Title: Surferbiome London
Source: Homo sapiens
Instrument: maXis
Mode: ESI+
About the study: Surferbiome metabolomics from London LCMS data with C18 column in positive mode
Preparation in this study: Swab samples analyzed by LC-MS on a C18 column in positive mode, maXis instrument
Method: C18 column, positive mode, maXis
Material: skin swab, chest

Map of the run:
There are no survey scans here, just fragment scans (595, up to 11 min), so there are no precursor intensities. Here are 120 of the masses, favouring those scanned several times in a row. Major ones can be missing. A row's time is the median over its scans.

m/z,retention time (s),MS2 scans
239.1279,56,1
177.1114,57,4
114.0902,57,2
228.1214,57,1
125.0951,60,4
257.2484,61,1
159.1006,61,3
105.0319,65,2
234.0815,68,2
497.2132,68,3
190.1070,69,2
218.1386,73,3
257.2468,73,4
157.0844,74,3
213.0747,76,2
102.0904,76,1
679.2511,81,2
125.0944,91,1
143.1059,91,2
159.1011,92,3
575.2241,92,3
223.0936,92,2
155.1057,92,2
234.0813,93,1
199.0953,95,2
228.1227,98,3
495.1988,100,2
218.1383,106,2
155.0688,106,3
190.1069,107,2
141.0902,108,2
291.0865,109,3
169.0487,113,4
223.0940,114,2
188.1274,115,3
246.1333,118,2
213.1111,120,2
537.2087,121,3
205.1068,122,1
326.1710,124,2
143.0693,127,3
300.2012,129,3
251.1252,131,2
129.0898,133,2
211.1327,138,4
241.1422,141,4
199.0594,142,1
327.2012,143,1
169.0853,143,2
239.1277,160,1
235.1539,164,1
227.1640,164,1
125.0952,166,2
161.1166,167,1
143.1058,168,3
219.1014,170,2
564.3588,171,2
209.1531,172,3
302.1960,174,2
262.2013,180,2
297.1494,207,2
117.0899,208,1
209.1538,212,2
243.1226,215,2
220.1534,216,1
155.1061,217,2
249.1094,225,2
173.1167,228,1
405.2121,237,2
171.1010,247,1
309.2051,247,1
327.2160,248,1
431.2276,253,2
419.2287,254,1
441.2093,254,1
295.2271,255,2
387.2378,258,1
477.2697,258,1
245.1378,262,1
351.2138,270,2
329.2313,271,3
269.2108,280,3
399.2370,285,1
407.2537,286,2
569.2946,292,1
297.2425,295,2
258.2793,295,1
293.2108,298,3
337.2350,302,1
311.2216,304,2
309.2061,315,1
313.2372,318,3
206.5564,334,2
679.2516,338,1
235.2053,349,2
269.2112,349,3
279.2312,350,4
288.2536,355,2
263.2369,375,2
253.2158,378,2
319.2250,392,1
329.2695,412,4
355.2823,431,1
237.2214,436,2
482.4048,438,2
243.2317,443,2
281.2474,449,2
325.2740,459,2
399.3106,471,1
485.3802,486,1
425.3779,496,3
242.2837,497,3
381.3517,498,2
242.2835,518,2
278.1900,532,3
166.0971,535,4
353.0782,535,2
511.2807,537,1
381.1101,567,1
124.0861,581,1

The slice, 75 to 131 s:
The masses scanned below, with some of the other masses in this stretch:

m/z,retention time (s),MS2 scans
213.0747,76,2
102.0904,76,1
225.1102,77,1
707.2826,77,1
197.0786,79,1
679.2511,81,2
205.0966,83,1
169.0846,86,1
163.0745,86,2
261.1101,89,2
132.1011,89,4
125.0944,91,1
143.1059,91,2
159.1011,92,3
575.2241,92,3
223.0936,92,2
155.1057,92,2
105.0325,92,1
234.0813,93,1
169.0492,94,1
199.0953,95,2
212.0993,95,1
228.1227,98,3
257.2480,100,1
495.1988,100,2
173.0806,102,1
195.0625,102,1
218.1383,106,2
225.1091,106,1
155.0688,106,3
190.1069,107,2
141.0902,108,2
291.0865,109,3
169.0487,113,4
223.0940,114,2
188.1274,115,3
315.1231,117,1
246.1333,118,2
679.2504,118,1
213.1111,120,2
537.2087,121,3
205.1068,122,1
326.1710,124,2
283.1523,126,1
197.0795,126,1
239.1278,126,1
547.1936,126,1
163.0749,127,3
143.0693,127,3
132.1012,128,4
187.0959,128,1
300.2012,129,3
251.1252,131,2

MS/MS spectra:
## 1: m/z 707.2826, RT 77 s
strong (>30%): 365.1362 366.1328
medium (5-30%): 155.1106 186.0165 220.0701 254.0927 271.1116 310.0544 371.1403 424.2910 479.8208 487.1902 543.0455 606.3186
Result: Composition C40H44NaO10+; not identified further. Another ion of the same compound would help confirm this.

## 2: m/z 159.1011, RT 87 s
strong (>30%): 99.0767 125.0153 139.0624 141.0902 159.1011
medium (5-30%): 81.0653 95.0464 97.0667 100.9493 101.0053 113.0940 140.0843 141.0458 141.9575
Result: Best ion formula, uncertain: C8H15O3+. Much of the strong signal is not assigned to this ion.

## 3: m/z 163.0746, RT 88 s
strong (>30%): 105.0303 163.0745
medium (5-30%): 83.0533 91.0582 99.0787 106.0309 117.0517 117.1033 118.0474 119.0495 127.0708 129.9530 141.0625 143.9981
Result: Best ion formula, uncertain: C10H11O2+. This scan alone may not settle the call. Much of the strong signal is not assigned to this ion.

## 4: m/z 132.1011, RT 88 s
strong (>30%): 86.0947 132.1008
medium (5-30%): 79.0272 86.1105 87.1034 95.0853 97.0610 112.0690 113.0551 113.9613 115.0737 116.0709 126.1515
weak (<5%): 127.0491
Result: Composition C6H14NO2+; not identified further. This scan alone may not settle the call.

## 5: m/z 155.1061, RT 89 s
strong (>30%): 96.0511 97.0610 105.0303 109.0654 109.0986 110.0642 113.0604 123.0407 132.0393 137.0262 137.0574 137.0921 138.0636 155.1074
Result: Best ion formula, uncertain: C9H15O2+. This scan alone may not settle the call. Much of the strong signal is not assigned to this ion.

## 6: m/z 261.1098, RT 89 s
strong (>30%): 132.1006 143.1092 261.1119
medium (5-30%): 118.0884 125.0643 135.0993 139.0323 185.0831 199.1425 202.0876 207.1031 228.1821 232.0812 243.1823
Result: No confident match or formula.

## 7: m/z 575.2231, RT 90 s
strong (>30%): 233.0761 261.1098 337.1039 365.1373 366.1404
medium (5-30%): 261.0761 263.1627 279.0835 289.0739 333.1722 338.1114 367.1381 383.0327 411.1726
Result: Best ion formula, uncertain: C31H36NaO9+. This scan alone may not settle the call. Confidence 0.71.

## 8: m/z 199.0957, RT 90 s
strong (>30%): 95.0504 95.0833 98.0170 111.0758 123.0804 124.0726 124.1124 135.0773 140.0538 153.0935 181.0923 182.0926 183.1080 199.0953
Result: Best ion formula, uncertain: C10H15O4+. This scan alone may not settle the call. Much of the strong signal is not assigned to this ion.

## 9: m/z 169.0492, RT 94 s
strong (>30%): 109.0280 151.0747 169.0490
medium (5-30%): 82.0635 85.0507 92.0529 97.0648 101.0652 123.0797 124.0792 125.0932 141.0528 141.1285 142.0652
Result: Ion C8H9O4+, likely [M+H]+ of C8H8O4; structure open. Much of the strong signal is not assigned to this ion.

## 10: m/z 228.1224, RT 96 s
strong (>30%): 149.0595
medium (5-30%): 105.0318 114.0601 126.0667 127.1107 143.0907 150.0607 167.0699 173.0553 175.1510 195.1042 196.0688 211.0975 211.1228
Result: Best ion formula, uncertain: C11H18NO4+. Confidence 0.57.
Candidates for C11H14O4 [M+NH4]+, with the chance of each:
  2-(2-Hydroxyethoxy)ethyl benzoate, O=C(OCCOCCO)c1ccccc1, p=0.13
  something else, p=0.87

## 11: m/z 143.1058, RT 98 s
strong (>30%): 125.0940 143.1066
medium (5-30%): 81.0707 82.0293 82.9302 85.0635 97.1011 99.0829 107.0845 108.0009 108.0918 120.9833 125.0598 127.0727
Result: Composition C8H15O2+; not identified further. This scan alone may not settle the call.

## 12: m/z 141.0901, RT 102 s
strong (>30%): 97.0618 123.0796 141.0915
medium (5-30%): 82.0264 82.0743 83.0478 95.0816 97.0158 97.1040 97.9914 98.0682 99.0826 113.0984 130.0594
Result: Composition C8H13O2+; not identified further. This scan alone may not settle the call.

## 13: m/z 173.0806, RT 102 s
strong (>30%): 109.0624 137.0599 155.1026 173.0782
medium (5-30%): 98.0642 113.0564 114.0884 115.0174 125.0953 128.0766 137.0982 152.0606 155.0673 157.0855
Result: Precursor loses 2 H2O to 137.0599. Low-mass fragments fit 157.0855 C8H13O3+.

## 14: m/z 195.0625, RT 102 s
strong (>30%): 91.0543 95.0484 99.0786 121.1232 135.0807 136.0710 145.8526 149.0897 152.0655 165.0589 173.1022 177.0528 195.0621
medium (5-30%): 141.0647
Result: Composition C8H12NaO4+; not identified further. Another ion of the same compound would help confirm this. Much of the strong signal is not assigned to this ion.

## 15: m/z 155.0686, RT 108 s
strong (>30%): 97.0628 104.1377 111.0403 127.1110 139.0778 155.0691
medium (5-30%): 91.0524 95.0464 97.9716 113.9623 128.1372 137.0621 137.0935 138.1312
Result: Precursor loses C2H4O2 to 95.0464, CH2O2 + H2O to 91.0524.

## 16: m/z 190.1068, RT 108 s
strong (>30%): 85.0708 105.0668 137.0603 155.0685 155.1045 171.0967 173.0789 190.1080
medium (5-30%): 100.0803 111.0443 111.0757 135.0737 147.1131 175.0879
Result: Best ion formula, uncertain: C8H16NO4+. This scan alone may not settle the call. Much of the strong signal is not assigned to this ion.

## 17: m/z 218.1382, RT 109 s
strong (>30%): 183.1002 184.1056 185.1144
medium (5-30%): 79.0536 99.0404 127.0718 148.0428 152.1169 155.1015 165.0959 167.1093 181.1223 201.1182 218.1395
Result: Best ion formula, uncertain: C10H20NO4+. Much of the strong signal is not assigned to this ion.

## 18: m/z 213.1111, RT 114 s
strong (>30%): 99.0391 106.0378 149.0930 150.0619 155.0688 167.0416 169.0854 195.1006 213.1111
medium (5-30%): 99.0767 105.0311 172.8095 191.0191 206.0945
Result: Best ion formula, uncertain: C11H17O4+. This scan alone may not settle the call. Much of the strong signal is not assigned to this ion.

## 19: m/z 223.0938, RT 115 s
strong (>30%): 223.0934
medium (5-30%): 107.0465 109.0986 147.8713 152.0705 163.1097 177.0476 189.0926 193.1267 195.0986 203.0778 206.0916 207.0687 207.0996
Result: Best ion formula, uncertain: C10H16NaO4+. This scan alone may not settle the call.

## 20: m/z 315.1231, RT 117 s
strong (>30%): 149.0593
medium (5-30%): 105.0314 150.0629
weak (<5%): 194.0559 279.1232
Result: Best ion formula, uncertain: C18H19O5+. Another ion of the same compound would help confirm this. Confidence 0.59.

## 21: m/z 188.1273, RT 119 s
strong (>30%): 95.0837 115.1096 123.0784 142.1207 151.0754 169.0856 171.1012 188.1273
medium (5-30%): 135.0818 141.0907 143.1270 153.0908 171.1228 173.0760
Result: Composition C9H18NO3+; not identified further. This scan alone may not settle the call. Much of the strong signal is not assigned to this ion.

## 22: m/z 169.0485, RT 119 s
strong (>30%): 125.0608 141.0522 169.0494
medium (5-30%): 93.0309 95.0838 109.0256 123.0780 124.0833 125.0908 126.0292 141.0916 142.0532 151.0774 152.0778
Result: Composition C8H9O4+; not identified further. This scan alone may not settle the call.

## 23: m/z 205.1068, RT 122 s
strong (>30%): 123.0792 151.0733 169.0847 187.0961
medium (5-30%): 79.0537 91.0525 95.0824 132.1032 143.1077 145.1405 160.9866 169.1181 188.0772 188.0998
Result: Best ion formula, uncertain: C9H17O5+. This scan alone may not settle the call. Confidence 0.87.

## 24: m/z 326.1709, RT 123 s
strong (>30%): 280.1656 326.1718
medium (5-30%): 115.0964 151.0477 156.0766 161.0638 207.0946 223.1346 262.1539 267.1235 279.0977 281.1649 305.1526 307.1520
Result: Precursor loses CH2O2 + H2O to 262.1539. Low-mass fragments fit 115.0964 C4H11N4+.

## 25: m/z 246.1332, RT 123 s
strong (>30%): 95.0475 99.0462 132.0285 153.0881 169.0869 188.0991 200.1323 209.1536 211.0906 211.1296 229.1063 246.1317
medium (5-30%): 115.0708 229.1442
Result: Best ion formula, uncertain: C11H20NO5+. Much of the strong signal is not assigned to this ion.

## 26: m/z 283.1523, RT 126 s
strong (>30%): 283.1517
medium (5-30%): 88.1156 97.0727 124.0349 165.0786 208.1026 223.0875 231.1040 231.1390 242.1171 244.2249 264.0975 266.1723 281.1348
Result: Best ion formula, uncertain: C13H24NaO5+. This spectrum alone may not be enough to confirm it.

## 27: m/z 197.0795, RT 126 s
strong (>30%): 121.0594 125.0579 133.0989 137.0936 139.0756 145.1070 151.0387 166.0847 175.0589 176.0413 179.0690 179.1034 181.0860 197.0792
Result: Precursor loses H2O to 179.0690. Low-mass fragments fit 145.1070 C5H13N4O+, 139.0756 C8H11O2+.

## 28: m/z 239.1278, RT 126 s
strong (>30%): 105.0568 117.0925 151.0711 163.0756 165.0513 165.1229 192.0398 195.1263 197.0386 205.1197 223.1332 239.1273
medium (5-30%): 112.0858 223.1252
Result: Best ion formula, uncertain: C13H19O4+. Much of the strong signal is not assigned to this ion.

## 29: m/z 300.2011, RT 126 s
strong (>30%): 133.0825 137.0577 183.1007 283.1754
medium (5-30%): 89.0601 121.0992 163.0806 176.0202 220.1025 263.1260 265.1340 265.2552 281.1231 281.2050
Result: Best ion formula, uncertain: C12H30NO7+. This scan alone may not settle the call. Much of the strong signal is not assigned to this ion.

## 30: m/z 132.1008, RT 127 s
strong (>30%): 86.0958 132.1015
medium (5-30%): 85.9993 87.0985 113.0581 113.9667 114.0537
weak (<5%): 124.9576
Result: Precursor loses CH2O2 to 86.0958. Low-mass fragments fit 86.0958 C5H12N+. Possible markers: 86.0958 (leucine or isoleucine immonium).

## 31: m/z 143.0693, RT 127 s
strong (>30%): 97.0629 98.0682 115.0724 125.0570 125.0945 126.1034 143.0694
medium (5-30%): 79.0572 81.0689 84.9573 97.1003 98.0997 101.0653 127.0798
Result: Precursor loses H2O to 125.0570, CH2O2 to 97.0629. Low-mass fragments fit 81.0689 C6H9+.

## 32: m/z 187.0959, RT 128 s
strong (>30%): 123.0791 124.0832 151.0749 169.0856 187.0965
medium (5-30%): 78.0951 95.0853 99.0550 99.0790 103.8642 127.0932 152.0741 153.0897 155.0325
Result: Best ion formula, uncertain: C9H15O4+.

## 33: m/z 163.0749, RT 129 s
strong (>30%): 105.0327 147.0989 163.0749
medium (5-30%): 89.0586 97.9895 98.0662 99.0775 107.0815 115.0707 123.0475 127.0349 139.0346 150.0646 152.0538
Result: Best ion formula, uncertain: C10H11O2+. This scan alone may not settle the call. Much of the strong signal is not assigned to this ion.

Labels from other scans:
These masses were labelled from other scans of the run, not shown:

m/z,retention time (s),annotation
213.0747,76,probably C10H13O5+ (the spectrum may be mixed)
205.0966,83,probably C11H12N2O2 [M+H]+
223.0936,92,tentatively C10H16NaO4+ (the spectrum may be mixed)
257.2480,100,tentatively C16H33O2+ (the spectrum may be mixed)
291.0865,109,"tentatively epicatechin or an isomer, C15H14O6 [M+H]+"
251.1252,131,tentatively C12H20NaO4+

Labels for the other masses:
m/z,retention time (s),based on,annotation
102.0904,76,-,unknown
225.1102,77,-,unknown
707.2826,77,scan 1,probably C40H44NaO10+
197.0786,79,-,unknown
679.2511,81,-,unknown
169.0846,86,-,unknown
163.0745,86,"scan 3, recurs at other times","tentatively C10H11O2+ (the spectrum may be mixed) (perhaps background, or a peak's tail)"
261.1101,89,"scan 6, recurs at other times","unknown (perhaps background, or a peak's tail)"
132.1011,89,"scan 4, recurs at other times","probably C6H14NO2+ (perhaps background, or a peak's tail)"
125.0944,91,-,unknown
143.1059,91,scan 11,probably C8H15O2+
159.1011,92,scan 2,tentatively C8H15O3+ (the spectrum may be mixed)
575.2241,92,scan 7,tentatively C31H36NaO9+
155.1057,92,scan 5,tentatively C9H15O2+ (the spectrum may be mixed)
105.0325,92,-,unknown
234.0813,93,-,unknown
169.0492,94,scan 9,probably C8H8O4 [M+H]+ (the spectrum may be mixed)
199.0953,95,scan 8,tentatively C10H15O4+ (the spectrum may be mixed)
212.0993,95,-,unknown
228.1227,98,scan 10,tentatively C11H18NO4+
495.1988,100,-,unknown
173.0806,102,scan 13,unknown
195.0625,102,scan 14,probably C8H12NaO4+ (the spectrum may be mixed)
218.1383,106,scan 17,tentatively C10H20NO4+ (the spectrum may be mixed)
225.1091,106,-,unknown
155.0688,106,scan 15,unknown
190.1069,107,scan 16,tentatively C8H16NO4+ (the spectrum may be mixed)
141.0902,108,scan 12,probably C8H13O2+
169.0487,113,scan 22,probably C8H9O4+
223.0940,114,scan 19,tentatively C10H16NaO4+
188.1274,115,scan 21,probably C9H18NO3+ (the spectrum may be mixed)
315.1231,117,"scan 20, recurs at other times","tentatively C18H19O5+ (perhaps background, or a peak's tail)"
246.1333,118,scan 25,tentatively C11H20NO5+ (the spectrum may be mixed)
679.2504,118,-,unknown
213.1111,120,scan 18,tentatively C11H17O4+ (the spectrum may be mixed)
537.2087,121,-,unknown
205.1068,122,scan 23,tentatively C9H17O5+
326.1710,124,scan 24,unknown
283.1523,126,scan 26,tentatively C13H24NaO5+
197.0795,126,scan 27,unknown
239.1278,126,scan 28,tentatively C13H19O4+ (the spectrum may be mixed)
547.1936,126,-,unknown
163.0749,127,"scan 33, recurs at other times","tentatively C10H11O2+ (the spectrum may be mixed) (perhaps background, or a peak's tail)"
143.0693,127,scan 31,unknown
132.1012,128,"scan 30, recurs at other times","unknown (perhaps background, or a peak's tail)"
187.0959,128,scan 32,tentatively C9H15O4+
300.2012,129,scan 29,tentatively C12H30NO7+ (the spectrum may be mixed)